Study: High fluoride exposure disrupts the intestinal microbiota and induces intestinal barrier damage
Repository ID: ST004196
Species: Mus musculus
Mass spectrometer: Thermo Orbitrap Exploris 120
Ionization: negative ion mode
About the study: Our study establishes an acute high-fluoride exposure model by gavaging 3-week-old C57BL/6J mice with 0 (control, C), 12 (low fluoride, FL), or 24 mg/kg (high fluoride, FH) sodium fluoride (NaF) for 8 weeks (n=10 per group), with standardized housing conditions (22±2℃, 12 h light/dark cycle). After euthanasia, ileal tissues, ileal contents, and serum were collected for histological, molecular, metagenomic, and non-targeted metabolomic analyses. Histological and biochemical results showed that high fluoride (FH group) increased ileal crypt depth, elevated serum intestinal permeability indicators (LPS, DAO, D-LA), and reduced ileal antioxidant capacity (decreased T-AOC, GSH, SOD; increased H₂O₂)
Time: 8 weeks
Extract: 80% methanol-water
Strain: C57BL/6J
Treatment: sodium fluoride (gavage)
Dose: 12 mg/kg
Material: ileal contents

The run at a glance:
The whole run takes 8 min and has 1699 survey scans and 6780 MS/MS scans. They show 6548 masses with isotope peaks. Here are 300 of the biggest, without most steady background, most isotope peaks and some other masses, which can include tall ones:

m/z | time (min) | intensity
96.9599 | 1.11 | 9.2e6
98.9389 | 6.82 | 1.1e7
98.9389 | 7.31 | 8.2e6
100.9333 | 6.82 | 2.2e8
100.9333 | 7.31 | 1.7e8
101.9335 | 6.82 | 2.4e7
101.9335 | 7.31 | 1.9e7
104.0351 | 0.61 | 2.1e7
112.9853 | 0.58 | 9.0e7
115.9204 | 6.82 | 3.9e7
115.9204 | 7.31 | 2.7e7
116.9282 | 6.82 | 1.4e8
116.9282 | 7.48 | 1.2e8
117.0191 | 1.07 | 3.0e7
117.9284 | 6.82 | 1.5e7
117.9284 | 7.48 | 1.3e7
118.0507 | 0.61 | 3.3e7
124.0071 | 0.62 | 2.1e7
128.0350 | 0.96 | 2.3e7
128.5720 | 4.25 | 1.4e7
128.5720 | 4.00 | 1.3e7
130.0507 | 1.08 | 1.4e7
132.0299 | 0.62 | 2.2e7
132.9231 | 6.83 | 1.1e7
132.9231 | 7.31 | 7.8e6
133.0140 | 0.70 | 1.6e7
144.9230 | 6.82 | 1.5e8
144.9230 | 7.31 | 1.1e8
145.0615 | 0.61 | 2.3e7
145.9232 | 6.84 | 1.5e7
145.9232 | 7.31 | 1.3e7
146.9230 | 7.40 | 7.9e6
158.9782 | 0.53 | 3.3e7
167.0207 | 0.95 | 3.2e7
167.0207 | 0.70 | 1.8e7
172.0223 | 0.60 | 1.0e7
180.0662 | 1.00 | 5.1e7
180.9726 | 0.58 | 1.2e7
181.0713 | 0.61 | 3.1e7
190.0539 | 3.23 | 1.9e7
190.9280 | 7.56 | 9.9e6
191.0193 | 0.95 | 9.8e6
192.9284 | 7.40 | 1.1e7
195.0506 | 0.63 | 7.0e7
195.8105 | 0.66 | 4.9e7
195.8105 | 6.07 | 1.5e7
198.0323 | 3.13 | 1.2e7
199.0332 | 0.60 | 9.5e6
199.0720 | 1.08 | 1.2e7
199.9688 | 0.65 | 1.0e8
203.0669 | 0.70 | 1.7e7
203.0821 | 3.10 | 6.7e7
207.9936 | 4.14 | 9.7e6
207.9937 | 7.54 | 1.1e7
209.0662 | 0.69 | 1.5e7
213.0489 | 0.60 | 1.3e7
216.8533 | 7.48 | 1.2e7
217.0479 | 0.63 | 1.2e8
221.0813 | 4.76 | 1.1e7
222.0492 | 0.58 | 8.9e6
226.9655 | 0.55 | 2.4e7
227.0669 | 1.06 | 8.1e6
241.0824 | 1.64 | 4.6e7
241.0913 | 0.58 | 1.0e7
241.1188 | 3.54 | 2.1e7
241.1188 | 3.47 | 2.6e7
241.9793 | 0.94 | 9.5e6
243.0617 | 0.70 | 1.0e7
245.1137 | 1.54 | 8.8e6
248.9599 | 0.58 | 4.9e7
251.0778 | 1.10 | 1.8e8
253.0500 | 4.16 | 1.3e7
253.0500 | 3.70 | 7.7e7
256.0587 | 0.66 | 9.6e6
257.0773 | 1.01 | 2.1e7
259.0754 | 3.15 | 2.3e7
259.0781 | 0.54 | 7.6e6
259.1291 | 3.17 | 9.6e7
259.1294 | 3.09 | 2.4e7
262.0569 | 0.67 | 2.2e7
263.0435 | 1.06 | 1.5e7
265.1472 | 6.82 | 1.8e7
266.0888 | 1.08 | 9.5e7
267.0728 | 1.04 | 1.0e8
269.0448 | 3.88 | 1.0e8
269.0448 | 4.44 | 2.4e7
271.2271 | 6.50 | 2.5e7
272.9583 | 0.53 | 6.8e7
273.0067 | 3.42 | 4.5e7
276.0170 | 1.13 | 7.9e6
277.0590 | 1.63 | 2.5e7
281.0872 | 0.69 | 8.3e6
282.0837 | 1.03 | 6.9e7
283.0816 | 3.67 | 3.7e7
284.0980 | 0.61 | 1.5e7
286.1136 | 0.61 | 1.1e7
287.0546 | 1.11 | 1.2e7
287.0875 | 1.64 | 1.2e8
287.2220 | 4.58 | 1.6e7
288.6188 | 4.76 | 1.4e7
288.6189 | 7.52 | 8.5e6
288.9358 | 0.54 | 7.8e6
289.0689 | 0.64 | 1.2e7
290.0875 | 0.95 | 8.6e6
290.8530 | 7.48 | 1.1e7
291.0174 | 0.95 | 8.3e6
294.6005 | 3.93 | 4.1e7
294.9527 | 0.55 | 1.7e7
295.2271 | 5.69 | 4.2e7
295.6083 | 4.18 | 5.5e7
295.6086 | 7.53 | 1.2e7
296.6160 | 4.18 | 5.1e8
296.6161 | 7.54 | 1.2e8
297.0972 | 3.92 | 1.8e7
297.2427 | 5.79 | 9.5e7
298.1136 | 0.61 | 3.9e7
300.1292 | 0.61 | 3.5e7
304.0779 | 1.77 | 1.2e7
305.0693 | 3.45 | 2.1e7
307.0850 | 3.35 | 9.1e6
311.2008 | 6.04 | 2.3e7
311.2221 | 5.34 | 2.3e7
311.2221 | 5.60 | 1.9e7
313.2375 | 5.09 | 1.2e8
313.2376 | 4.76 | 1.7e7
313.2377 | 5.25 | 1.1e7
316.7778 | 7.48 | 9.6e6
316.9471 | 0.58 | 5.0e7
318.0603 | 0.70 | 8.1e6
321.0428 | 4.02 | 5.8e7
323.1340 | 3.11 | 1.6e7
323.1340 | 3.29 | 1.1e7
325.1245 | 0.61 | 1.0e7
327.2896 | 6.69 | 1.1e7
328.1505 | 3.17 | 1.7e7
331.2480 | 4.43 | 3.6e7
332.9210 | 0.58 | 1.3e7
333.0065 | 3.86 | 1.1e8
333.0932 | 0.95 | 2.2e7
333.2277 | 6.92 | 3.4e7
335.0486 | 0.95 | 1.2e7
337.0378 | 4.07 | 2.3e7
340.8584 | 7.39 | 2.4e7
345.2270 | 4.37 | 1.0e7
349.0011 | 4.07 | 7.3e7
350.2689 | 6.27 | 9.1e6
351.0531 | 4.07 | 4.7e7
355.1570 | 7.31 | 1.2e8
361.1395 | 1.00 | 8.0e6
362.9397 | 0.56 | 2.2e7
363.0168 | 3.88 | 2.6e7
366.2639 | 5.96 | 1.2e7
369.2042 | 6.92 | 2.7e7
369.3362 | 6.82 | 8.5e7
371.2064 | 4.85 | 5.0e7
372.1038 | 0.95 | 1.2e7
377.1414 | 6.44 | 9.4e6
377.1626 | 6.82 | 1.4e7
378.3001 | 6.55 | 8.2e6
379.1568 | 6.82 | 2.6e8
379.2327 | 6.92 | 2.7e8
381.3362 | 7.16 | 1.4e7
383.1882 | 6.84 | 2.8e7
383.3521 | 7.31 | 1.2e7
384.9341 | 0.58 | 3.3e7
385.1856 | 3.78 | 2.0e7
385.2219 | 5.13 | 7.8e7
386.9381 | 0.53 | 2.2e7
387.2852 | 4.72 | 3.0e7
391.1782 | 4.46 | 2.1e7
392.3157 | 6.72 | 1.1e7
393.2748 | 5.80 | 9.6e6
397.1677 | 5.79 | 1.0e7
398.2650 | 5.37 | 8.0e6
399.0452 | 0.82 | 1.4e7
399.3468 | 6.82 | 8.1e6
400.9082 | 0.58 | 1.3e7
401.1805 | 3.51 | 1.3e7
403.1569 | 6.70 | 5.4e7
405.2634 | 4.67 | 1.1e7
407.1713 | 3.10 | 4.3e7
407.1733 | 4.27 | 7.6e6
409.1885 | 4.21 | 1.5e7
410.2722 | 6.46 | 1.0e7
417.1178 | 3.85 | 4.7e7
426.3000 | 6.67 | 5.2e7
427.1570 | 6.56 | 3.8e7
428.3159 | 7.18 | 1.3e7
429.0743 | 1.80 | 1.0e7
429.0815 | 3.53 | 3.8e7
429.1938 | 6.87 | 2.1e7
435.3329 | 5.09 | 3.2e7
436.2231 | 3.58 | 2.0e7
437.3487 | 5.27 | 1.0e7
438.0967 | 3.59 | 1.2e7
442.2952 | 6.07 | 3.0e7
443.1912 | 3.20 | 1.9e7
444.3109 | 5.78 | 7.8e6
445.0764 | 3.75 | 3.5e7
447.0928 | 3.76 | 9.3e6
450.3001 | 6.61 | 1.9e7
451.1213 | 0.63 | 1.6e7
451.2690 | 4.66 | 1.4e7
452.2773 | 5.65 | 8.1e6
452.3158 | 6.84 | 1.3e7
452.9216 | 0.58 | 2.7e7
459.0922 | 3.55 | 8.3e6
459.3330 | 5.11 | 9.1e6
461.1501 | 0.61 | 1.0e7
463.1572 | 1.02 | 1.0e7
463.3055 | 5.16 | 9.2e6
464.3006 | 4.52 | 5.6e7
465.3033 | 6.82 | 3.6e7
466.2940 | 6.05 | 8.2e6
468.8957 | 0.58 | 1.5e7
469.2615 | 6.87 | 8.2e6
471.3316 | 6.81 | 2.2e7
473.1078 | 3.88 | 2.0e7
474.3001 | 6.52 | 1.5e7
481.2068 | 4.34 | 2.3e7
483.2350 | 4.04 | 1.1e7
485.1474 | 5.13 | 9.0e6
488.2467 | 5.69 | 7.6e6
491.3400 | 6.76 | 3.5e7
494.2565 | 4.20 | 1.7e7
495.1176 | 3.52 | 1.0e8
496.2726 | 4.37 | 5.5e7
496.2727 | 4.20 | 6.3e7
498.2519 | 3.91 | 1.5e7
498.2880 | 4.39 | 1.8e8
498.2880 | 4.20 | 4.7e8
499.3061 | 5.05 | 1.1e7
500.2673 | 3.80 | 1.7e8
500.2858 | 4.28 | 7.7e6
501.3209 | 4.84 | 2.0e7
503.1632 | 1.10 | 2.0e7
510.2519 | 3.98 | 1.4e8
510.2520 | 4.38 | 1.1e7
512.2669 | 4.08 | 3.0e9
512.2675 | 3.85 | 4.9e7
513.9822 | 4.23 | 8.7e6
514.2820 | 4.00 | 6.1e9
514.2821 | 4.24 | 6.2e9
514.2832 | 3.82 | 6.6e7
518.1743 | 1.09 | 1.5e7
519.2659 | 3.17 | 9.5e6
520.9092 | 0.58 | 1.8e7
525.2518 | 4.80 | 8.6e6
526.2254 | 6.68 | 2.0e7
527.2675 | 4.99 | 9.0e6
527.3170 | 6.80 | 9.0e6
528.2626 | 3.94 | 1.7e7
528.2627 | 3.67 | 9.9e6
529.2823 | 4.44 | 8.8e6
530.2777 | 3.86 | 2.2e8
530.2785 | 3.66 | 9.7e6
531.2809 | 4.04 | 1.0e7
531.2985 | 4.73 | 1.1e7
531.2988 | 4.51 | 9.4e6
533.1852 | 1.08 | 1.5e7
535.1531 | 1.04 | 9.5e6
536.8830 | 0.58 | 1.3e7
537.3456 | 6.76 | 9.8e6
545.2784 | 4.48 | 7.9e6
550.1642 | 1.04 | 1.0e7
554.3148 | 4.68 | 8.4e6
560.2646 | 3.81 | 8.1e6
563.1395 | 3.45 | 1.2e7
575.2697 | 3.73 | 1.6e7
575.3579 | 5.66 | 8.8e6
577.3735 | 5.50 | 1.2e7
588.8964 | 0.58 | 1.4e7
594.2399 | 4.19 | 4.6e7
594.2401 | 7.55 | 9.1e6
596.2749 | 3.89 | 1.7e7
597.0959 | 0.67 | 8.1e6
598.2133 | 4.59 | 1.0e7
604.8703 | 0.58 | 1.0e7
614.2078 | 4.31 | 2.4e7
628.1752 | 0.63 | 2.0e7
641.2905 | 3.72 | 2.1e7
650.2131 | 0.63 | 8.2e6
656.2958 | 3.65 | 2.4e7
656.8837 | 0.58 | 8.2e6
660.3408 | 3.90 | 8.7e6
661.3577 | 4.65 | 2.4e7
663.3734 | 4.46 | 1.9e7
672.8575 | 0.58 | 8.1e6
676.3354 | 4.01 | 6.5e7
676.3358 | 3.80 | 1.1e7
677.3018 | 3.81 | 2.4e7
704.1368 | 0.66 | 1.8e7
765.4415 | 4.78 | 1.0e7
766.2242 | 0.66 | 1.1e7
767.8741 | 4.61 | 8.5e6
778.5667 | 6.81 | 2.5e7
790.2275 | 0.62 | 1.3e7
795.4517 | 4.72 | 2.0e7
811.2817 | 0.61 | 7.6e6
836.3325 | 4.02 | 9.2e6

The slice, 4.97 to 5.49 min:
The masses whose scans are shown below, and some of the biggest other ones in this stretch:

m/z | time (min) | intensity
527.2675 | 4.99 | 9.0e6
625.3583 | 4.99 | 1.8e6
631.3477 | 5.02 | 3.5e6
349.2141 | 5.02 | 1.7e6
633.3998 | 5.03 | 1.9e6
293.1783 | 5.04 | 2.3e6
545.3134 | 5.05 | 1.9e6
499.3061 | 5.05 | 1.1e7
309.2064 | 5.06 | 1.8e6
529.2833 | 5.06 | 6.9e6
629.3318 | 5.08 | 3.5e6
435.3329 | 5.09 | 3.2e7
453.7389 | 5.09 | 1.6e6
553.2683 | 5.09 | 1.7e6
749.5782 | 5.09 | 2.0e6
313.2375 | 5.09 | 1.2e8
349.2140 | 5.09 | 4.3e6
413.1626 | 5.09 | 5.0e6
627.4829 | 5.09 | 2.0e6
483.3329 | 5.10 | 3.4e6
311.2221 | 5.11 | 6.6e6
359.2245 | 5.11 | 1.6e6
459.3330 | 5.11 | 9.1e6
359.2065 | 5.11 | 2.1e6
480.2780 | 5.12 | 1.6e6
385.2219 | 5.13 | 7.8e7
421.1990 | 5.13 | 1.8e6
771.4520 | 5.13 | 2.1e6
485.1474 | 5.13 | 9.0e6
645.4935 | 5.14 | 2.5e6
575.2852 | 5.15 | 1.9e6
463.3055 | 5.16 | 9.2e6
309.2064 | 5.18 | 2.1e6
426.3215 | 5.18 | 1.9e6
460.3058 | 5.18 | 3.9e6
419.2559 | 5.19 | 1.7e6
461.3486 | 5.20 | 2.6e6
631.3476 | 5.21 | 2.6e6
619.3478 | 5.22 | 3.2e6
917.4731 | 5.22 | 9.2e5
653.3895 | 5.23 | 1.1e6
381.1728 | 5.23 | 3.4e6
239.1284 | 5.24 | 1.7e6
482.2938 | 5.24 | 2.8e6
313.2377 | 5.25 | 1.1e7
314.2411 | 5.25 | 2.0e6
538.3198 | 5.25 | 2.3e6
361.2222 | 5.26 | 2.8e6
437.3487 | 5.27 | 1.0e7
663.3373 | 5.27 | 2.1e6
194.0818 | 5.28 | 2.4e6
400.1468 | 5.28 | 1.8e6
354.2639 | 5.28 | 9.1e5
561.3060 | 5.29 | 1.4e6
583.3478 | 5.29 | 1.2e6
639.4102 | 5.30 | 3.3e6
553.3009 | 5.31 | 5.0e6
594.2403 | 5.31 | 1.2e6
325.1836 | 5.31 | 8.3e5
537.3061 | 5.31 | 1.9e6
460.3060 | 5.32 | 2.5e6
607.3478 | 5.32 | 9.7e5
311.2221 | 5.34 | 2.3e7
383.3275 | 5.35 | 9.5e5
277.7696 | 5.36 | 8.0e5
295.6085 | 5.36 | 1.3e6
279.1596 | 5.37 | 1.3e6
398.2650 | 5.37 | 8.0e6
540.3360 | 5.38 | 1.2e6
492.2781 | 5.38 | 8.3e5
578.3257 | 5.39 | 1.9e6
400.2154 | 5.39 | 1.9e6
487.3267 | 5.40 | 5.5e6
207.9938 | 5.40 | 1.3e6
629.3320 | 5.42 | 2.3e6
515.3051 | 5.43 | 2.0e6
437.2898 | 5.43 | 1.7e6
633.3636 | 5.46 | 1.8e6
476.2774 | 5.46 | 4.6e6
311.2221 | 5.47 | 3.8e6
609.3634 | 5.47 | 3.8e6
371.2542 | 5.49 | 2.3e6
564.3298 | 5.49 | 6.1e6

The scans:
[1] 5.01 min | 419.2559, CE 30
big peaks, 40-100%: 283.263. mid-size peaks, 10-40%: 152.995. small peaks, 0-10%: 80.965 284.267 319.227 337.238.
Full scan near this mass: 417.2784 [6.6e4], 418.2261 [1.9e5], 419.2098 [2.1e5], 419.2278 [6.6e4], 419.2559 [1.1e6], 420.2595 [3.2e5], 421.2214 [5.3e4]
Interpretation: Tentatively CPA(18:0/0:0), CCCCCCCCCCCCCCCCCC(=O)OCC1COP(=O)(O)O1 or a related isomer (C21H41O6P, [M-H]-).
Fragment ions:
  319.227 C20H31O3-
  283.263 C18H35O2- (C3H5O4P lost)
  152.995 C3H6O5P-

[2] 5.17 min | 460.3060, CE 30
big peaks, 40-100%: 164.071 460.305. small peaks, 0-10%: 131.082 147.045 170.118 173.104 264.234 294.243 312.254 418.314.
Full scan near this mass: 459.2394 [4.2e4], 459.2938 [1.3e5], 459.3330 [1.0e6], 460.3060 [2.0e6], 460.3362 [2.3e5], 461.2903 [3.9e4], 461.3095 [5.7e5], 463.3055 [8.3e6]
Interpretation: C27H42NO5-; most likely C27H43NO5 as [M-H]-. No structure assigned. Class: Carboxylic acids and derivatives.
Structure candidates for C27H43NO5 [M-H]-, most likely first:
  O=C(CCCCCCCC1OC1CCCCCCCCO)NC(Cc1ccccc1)C(=O)O (in silico): 0.17
  other: 0.83
Fragment ions:
  460.305 C27H42NO5- precursor
  312.254 C18H34NO3- (C9H8O2 lost)
  294.243 C18H32NO2- (C9H10O3 lost)
  164.071 C9H10NO2-
  147.045 C9H7O2-

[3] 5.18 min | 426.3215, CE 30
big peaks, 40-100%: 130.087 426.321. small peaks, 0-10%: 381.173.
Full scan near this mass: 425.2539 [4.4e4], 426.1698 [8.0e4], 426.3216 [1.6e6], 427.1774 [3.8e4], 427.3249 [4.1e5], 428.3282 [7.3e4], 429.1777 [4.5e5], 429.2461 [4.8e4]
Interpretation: C24H44NO5-; most likely C24H45NO5 as [M-H]-. No structure assigned. Class: Carboxylic acids and derivatives.
Structure candidates for C24H45NO5 [M-H]-, most likely first:
  CC(C)CC(NC(=O)CCCCCCCC1OC1CCCCCCCCO)C(=O)O (in silico): 0.09
  CCC(C)C(NC(=O)CCCCCCCC1OC1CCCCCCCCO)C(=O)O (in silico): 0.08
  other: 0.83
Fragment ions:
  426.321 C24H44NO5- precursor
  130.087 C6H12NO2-

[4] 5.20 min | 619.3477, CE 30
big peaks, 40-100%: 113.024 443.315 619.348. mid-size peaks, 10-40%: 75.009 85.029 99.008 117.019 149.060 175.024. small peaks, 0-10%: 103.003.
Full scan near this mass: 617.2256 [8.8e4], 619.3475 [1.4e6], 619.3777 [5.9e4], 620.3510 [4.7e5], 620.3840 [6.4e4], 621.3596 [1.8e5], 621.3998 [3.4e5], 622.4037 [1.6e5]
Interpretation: Ion formula C34H51O10-; adduct and structure open.
Fragment ions:
  619.348 C34H51O10- precursor
  443.315 C28H43O4- (C6H8O6 lost)
  175.024 C6H7O6-
  149.060 C9H9O2-
  117.019 C4H5O4-
  113.024 C5H5O3-
  103.003 C3H3O4-
  99.008 C4H3O3-
  85.029 C4H5O2-
  75.009 C2H3O3-

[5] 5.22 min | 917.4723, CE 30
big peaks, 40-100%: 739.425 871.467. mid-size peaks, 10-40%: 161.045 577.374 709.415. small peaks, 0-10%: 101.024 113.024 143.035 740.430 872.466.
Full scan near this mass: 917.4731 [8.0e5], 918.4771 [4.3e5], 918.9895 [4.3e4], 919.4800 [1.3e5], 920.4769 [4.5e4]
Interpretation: Ion formula C45H73O19-; adduct and structure open. Class: Steroids and steroid derivatives.
Fragment ions:
  871.467 C44H71O17- (CH2O2 lost)
  739.425 C39H63O13- (C6H10O6 lost)
  709.415 C38H61O12-
  577.374 C33H53O8-
  161.045 C6H9O5-
  143.035 C6H7O4-
  113.024 C5H5O3-
  101.024 C4H5O3-

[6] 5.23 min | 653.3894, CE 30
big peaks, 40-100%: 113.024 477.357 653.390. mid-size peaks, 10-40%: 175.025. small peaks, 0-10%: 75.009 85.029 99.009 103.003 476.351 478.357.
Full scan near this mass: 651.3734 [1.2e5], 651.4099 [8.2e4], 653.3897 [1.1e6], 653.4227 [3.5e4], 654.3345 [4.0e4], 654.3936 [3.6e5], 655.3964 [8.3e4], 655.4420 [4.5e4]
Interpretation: Ion formula C35H57O11-; adduct and structure open.
Fragment ions:
  653.390 C35H57O11- precursor
  477.357 C29H49O5- (C6H8O6 lost)
  175.025 C6H7O6-
  113.024 C5H5O3-
  103.003 C3H3O4-
  85.029 C4H5O2-

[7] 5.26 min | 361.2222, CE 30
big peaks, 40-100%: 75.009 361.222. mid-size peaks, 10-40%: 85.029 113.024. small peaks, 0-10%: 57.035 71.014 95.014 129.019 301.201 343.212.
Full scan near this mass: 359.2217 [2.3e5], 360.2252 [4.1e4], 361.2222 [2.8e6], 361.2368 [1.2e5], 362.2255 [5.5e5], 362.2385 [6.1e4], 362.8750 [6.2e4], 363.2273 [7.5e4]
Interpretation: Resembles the [M-H]- spectrum of Androsterone glucuronide (CC12CCC3C(CCC4CC(OC5OC(C(=O)O)C(O)C(O)C5O)CCC43C)C1CCC2=O, m/z 465.2494); the precursor differs by -C7H4O. (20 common, 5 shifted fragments) So [M-H]- of C18H34O7.
Fragment ions:
  361.222 C18H33O7- precursor
  343.212 C18H31O6- (H2O lost)
  301.201 C16H29O5- (C2H4O2 lost)
  129.019 C5H5O4-
  113.024 C5H5O3-
  95.014 C5H3O2-
  85.029 C4H5O2-
  75.009 C2H3O3-
  71.014 C3H3O2-
  57.035 C3H5O-

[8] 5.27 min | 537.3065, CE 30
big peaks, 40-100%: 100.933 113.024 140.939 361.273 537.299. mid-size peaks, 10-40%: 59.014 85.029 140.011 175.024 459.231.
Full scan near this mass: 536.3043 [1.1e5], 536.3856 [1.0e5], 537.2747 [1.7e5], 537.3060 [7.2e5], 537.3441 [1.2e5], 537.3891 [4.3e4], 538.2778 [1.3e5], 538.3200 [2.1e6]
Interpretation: Low-mass fragments fit 113.024 C5H5O3-, 85.029 C4H5O2-, 59.014 C2H3O2-. Often a marker: 113.024 (hexuronic acid or hexose fragment); isomers are possible.

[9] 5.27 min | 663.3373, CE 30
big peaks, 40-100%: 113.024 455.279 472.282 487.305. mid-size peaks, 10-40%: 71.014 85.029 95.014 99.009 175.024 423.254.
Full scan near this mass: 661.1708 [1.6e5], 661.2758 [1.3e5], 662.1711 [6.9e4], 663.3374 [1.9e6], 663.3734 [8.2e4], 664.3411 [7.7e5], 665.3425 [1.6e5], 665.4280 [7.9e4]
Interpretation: Ion formula C35H51O12-; adduct and structure open.
Fragment ions:
  487.305 C29H43O6- (C6H8O6 lost)
  472.282 C28H40O6-•
  455.279 C28H39O5-
  423.254 C27H35O4-
  175.024 C6H7O6-
  113.024 C5H5O3-
  99.009 C4H3O3-
  95.014 C5H3O2-
  85.029 C4H5O2-
  71.014 C3H3O2-

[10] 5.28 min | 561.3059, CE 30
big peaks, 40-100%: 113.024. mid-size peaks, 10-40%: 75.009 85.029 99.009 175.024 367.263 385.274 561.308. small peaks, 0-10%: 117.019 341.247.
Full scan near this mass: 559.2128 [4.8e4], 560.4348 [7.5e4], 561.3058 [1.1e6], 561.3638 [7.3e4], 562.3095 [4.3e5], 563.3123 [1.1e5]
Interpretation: Ion formula probably C31H45O9-.
Fragment ions:
  561.308 C31H45O9- precursor
  385.274 C25H37O3- (C6H8O6 lost)
  367.263 C25H35O2- (C6H10O7 lost)
  341.247 C23H33O2-
  175.024 C6H7O6-
  117.019 C4H5O4-
  113.024 C5H5O3-
  99.009 C4H3O3-
  85.029 C4H5O2-
  75.009 C2H3O3-

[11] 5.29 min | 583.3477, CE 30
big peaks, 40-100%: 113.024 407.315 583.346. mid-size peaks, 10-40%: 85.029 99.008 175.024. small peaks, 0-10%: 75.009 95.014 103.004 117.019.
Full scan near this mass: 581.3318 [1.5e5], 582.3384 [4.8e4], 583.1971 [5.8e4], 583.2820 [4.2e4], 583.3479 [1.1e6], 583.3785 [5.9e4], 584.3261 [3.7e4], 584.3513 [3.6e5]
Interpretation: Ion formula probably C31H51O10-.
Fragment ions:
  583.346 C31H51O10- precursor
  407.315 C25H43O4- (C6H8O6 lost)
  175.024 C6H7O6-
  117.019 C4H5O4-
  113.024 C5H5O3-
  103.004 C3H3O4-
  99.008 C4H3O3-
  95.014 C5H3O2-
  85.029 C4H5O2-
  75.009 C2H3O3-

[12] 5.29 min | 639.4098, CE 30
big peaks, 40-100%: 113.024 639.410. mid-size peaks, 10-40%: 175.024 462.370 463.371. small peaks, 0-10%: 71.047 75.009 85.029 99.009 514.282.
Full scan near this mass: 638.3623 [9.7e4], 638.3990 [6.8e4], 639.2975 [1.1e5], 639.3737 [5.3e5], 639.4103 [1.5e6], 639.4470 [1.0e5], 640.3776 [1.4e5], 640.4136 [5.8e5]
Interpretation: C35H59O10-; most likely C35H60O10 as [M-H]-. No structure assigned.
Fragment ions:
  639.410 C35H59O10- precursor
  462.370 C29H50O4-•
  175.024 C6H7O6-
  113.024 C5H5O3-
  99.009 C4H3O3-
  85.029 C4H5O2-
  75.009 C2H3O3-

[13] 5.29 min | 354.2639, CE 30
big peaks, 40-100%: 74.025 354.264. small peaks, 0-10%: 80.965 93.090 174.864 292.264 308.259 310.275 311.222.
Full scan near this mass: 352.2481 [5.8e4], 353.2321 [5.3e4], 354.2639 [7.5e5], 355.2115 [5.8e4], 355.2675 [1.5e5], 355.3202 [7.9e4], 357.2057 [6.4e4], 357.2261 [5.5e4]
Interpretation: Ion formula C20H36NO4-; adduct and structure open. Class: Carboxylic acids and derivatives.
Fragment ions:
  354.264 C20H36NO4- precursor
  311.222 C18H31O4- (C2H5N lost)
  310.275 C19H36NO2- (CO2 lost)
  74.025 C2H4NO2-

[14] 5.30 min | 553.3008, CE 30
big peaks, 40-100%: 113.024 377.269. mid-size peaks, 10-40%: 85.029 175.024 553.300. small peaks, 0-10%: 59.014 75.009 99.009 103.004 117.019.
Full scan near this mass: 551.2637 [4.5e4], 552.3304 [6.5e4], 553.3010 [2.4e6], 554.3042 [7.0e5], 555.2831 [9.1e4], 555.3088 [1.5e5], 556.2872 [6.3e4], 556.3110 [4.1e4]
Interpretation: Ion formula C29H45O10-; adduct and structure open.
Fragment ions:
  553.300 C29H45O10- precursor
  377.269 C23H37O4- (C6H8O6 lost)
  175.024 C6H7O6-
  117.019 C4H5O4-
  113.024 C5H5O3-
  103.004 C3H3O4-
  99.009 C4H3O3-
  85.029 C4H5O2-
  75.009 C2H3O3-
  59.014 C2H3O2-

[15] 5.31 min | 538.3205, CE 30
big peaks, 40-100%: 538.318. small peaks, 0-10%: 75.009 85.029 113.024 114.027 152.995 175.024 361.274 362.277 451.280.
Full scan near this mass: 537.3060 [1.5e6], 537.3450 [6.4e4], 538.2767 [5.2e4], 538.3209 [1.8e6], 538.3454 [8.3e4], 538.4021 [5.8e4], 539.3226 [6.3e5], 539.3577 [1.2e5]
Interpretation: Low-mass fragments fit 113.024 C5H5O3-, 85.029 C4H5O2-, 75.009 C2H3O3-. Often a marker: 113.024 (hexuronic acid or hexose fragment); isomers are possible.

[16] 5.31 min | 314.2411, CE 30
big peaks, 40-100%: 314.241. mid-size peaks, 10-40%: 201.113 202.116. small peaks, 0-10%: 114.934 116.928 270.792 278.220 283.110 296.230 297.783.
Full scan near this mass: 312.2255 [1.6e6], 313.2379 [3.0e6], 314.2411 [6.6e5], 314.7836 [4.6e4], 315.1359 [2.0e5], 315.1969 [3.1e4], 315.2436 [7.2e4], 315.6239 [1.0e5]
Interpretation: Ion formula C18H33O4-; adduct and structure open. What was isolated is the M+1 isotope of that ion.

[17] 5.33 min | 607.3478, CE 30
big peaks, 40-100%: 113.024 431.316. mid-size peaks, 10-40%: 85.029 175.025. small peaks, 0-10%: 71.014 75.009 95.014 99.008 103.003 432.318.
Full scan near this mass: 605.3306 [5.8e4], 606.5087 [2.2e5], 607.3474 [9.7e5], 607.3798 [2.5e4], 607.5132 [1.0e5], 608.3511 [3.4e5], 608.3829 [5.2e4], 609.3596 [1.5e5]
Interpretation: Ion formula probably C33H51O10-.
Fragment ions:
  431.316 C27H43O4- (C6H8O6 lost)
  175.025 C6H7O6-
  113.024 C5H5O3-
  103.003 C3H3O4-
  99.008 C4H3O3-
  95.014 C5H3O2-
  85.029 C4H5O2-
  75.009 C2H3O3-

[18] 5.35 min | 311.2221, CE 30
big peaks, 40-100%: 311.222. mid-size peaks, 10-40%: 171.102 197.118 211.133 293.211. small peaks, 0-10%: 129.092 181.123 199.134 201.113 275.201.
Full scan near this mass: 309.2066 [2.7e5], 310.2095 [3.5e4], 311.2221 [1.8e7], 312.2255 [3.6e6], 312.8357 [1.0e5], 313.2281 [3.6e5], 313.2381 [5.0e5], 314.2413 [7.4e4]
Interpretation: Ion formula C18H31O4-; adduct and structure open.
Fragment ions:
  311.222 C18H31O4- precursor
  293.211 C18H29O3- (H2O lost)
  275.201 C18H27O2- (2 H2O lost)
  211.133 C12H19O3- (C6H12O lost)
  201.113 C10H17O4- (C8H14 lost)
  199.134 C11H19O3- (C7H12O lost)
  197.118 C11H17O3- (C7H14O lost)
  181.123 C11H17O2- (C7H14O2 lost)
  171.102 C9H15O3- (C9H16O lost)
  129.092 C7H13O2- (C11H18O2 lost)

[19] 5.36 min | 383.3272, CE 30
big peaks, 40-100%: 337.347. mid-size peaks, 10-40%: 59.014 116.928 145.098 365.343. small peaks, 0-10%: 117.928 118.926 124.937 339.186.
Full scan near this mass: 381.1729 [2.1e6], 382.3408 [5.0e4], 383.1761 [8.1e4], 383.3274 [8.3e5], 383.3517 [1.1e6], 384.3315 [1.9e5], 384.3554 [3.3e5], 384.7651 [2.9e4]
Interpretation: Low-mass fragments fit 145.098 C6H13N2O2-, 59.014 C2H3O2-. The spectrum may be mixed.

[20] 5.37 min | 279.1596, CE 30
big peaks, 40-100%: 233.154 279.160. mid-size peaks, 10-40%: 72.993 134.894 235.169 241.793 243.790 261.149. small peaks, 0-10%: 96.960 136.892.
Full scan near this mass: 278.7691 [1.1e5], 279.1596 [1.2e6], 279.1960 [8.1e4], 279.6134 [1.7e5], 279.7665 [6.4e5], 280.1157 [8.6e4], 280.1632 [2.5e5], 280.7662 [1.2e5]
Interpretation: Ion formula C16H23O4-; adduct and structure open.
Fragment ions:
  279.160 C16H23O4- precursor
  261.149 C16H21O3- (H2O lost)
  235.169 C15H23O2- (CO2 lost)
  233.154 C15H21O2- (CH2O2 lost)
  72.993 C2HO3-

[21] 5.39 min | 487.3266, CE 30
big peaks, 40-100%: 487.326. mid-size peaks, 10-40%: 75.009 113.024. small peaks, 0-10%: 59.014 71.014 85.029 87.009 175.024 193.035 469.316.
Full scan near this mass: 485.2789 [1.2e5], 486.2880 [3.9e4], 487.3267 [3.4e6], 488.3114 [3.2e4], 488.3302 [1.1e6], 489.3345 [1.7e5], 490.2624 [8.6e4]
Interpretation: C26H47O8-; most likely C26H48O8 as [M-H]-. No structure assigned.
Fragment ions:
  487.326 C26H47O8- precursor
  469.316 C26H45O7- (H2O lost)
  193.035 C6H9O7-
  175.024 C6H7O6-
  113.024 C5H5O3-
  87.009 C3H3O3-
  85.029 C4H5O2-
  75.009 C2H3O3-
  71.014 C3H3O2-
  59.014 C2H3O2-

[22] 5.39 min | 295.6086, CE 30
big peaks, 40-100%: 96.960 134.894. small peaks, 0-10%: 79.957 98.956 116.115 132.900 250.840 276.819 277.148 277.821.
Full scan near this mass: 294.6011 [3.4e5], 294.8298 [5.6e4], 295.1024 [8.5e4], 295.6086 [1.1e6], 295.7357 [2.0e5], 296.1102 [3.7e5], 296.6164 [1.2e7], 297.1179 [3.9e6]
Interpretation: Likely inorganic or metal-containing ion.

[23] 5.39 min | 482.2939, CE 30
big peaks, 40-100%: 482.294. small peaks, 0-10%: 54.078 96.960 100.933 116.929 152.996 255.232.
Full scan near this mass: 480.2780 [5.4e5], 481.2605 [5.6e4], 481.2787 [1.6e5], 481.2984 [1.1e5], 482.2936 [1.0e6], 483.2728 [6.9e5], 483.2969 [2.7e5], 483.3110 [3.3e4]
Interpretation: Tentative formulas, best first: C26H44NO5S- 0.40.

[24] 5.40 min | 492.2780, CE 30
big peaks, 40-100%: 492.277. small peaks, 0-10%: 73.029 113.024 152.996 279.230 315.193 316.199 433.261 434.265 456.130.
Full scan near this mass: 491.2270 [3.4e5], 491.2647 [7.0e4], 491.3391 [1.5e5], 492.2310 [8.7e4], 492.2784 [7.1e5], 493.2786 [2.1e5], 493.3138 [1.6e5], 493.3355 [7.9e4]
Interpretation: Low-mass fragments fit 113.024 C5H5O3-, 73.029 C3H5O2-.

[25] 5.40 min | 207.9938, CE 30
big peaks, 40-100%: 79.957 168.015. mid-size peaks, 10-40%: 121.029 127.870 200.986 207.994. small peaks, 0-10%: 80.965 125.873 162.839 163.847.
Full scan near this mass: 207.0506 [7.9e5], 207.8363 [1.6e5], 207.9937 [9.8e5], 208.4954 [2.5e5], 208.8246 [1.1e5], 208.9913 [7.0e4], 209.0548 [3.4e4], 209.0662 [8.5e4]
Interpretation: Likely inorganic or metal-containing ion. A better scan would help confirm this.

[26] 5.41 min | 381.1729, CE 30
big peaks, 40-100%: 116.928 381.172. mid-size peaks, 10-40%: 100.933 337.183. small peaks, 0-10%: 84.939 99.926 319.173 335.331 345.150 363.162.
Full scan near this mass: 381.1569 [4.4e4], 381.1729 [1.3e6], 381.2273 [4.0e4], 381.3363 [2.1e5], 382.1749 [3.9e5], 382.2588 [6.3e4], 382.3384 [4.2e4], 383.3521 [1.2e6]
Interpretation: Probably not a sample metabolite as such: chromium adduct ion, CrC18H33O5-.

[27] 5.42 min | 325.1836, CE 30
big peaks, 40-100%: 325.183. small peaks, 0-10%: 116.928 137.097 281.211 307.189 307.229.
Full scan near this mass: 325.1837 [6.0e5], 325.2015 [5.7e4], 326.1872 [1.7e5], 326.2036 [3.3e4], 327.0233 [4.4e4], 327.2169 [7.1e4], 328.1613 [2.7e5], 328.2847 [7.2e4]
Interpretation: Ion formula probably C18H29O3S-.

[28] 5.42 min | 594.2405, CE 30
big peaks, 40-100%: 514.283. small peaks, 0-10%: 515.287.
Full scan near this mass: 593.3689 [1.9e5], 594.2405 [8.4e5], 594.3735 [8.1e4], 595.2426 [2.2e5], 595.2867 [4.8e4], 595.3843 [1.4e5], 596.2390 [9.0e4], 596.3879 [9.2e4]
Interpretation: C26H44NO10S2-; most likely C26H45NO10S2 as [M-H]-. No structure assigned.
Structure candidates for C26H45NO10S2 [M-H]-, most likely first:
  CC(CCC(=O)NCCS(=O)(=O)O)C1CCC2C3C(OS(=O)(=O)O)CC4CC(O)CCC4(C)C3CC(O)C12C: 0.12
  CC(CCC(=O)NCCS(=O)(=O)O)C1CCC2C3C(OS(=O)(=O)O)C(O)C4CC(O)CCC4(C)C3CCC12C: 0.10
  3-Sulfocholyltaurine, CC(CCC(=O)NCCS(=O)(=O)O)C1CCC2C3C(O)CC4CC(OS(=O)(=O)O)CCC4(C)C3CC(O)C12C: 0.10
  other: 0.68
Fragment ions:
  514.283 C26H44NO7S- (SO3 lost)

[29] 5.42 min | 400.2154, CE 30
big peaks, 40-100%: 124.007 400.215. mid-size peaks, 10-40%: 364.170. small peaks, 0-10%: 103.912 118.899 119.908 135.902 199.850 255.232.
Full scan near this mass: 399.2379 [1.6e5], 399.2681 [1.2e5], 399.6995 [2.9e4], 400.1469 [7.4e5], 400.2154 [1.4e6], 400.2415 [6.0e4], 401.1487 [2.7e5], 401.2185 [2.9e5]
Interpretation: Ion formula probably C20H34NO5S-. Class: Fatty Acyls.
Fragment ions:
  400.215 C20H34NO5S- precursor
  364.170 C20H28O4S-•
  124.007 C2H6NO3S-

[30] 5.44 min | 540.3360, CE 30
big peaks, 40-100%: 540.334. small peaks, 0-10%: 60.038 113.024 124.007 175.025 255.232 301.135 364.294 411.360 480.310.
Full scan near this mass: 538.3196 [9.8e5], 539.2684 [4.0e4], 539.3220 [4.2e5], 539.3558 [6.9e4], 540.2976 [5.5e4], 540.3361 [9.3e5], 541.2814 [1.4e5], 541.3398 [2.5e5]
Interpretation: Low-mass fragments fit 113.024 C5H5O3-. Often a marker: 113.024 (hexuronic acid or hexose fragment); isomers are possible.

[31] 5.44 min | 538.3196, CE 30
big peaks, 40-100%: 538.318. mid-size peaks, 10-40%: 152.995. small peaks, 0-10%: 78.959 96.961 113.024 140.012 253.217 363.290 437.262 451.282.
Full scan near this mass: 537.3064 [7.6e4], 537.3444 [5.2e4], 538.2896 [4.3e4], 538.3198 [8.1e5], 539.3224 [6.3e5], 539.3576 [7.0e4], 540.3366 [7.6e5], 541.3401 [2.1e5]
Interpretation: Low-mass fragments fit 113.024 C5H5O3-. Often a marker: 113.024 (hexuronic acid or hexose fragment); isomers are possible.

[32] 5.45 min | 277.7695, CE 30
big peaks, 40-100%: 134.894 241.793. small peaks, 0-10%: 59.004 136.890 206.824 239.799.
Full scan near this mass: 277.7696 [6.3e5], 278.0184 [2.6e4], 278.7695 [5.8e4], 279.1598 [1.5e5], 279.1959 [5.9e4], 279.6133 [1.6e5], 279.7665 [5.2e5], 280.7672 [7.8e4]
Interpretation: Likely inorganic or metal-containing ion.

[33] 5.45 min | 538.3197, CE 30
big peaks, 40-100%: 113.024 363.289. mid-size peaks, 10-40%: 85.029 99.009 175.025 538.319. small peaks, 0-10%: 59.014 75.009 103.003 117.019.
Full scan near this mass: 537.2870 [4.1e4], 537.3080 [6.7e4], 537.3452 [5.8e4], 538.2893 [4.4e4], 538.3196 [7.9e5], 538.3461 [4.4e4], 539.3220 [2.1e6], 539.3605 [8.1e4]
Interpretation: Low-mass fragments fit 117.019 C4H5O4-, 113.024 C5H5O3-, 103.003 C3H3O4-, 99.009 C4H3O3-, 85.029 C4H5O2-, 75.009 C2H3O3-, 59.014 C2H3O2-. Often a marker: 113.024 (hexuronic acid or hexose fragment); isomers are possible.

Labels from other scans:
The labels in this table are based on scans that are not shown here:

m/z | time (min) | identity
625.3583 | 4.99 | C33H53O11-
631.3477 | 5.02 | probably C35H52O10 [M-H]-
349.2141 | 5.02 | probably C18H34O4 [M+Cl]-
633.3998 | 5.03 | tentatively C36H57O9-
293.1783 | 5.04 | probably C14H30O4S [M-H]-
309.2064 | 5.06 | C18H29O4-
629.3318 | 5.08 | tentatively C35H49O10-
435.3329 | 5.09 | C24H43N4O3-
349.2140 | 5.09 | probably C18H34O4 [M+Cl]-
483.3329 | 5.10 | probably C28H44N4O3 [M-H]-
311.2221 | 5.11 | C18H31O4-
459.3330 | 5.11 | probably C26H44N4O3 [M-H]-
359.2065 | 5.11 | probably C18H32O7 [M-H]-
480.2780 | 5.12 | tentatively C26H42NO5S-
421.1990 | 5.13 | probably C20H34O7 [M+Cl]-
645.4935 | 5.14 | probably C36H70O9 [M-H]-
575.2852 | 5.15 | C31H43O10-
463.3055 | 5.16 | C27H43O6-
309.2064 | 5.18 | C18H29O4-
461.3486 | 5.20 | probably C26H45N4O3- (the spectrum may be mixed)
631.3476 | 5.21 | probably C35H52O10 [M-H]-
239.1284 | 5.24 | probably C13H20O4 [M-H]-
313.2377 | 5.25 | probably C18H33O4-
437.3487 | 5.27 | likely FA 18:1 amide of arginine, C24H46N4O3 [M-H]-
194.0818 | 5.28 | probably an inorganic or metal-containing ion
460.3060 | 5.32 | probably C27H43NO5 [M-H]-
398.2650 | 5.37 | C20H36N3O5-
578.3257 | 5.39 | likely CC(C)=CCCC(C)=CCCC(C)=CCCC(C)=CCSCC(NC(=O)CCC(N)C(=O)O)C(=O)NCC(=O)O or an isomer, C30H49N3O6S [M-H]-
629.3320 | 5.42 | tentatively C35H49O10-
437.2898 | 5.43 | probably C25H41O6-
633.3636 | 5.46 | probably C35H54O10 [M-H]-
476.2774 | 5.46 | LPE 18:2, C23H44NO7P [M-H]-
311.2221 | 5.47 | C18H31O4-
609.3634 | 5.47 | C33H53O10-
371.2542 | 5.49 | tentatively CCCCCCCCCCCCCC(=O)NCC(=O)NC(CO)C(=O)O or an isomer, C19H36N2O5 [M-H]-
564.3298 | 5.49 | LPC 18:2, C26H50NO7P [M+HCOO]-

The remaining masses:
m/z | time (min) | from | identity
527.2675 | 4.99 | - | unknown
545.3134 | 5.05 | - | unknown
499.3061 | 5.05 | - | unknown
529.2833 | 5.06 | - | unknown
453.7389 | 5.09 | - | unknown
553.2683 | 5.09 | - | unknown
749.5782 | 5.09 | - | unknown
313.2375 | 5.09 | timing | probably [M-H]- of the molecule that gives 349.2140 (C18H34O4)
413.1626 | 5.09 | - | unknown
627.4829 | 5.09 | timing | probably [2M-H]- of the molecule that gives 349.2140 (C18H34O4)
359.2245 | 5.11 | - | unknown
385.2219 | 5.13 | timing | probably [M-H]- of the molecule that gives 421.1990 (C20H34O7)
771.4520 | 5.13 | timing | probably [2M-H]- of the molecule that gives 421.1990 (C20H34O7)
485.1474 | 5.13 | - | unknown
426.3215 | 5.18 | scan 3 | probably C24H45NO5 [M-H]-
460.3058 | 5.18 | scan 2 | probably C27H43NO5 [M-H]-
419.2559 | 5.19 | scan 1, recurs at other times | tentatively CPA(18:0/0:0) or an isomer, C21H41O6P [M-H]- (perhaps background, or a peak's tail)
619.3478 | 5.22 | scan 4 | C34H51O10-
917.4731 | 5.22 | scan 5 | C45H73O19-
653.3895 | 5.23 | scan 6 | C35H57O11-
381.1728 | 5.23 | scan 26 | probably a chromium adduct ion
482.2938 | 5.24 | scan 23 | unknown
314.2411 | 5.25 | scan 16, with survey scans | probably an isotope peak of 313.2377
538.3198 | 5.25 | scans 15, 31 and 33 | unknown
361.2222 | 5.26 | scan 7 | probably C18H34O7 [M-H]-
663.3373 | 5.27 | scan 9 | C35H51O12-
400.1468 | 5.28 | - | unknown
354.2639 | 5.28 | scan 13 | C20H36NO4-
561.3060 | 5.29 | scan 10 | tentatively C31H45O9-
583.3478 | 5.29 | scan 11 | tentatively C31H51O10-
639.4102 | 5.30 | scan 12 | probably C35H60O10 [M-H]-
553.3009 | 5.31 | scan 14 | C29H45O10-
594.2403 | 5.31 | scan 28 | probably C26H45NO10S2 [M-H]-
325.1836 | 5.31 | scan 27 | tentatively C18H29O3S-
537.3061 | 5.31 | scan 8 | unknown
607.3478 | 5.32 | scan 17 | tentatively C33H51O10-
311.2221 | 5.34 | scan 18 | C18H31O4-
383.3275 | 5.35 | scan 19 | unknown
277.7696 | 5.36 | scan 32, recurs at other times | probably an inorganic or metal-containing ion (perhaps background, or a peak's tail)
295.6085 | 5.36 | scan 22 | probably an inorganic or metal-containing ion
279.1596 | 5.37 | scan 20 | C16H23O4-
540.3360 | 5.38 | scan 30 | unknown
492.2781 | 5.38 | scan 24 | unknown
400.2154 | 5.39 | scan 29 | tentatively C20H34NO5S-
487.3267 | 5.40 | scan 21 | probably C26H48O8 [M-H]-
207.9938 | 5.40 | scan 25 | probably an inorganic or metal-containing ion
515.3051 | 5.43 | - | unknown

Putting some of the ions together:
- At 5.09 min, 3 masses probably come from one molecule, C18H34O4: 349.2140 [M+Cl]-, 313.2375 [M-H]- and 627.4829 [2M-H]-.
- At 5.13 min, 3 masses probably come from one molecule, C20H34O7: 421.1990 [M+Cl]-, 385.2219 [M-H]- and 771.4520 [2M-H]-.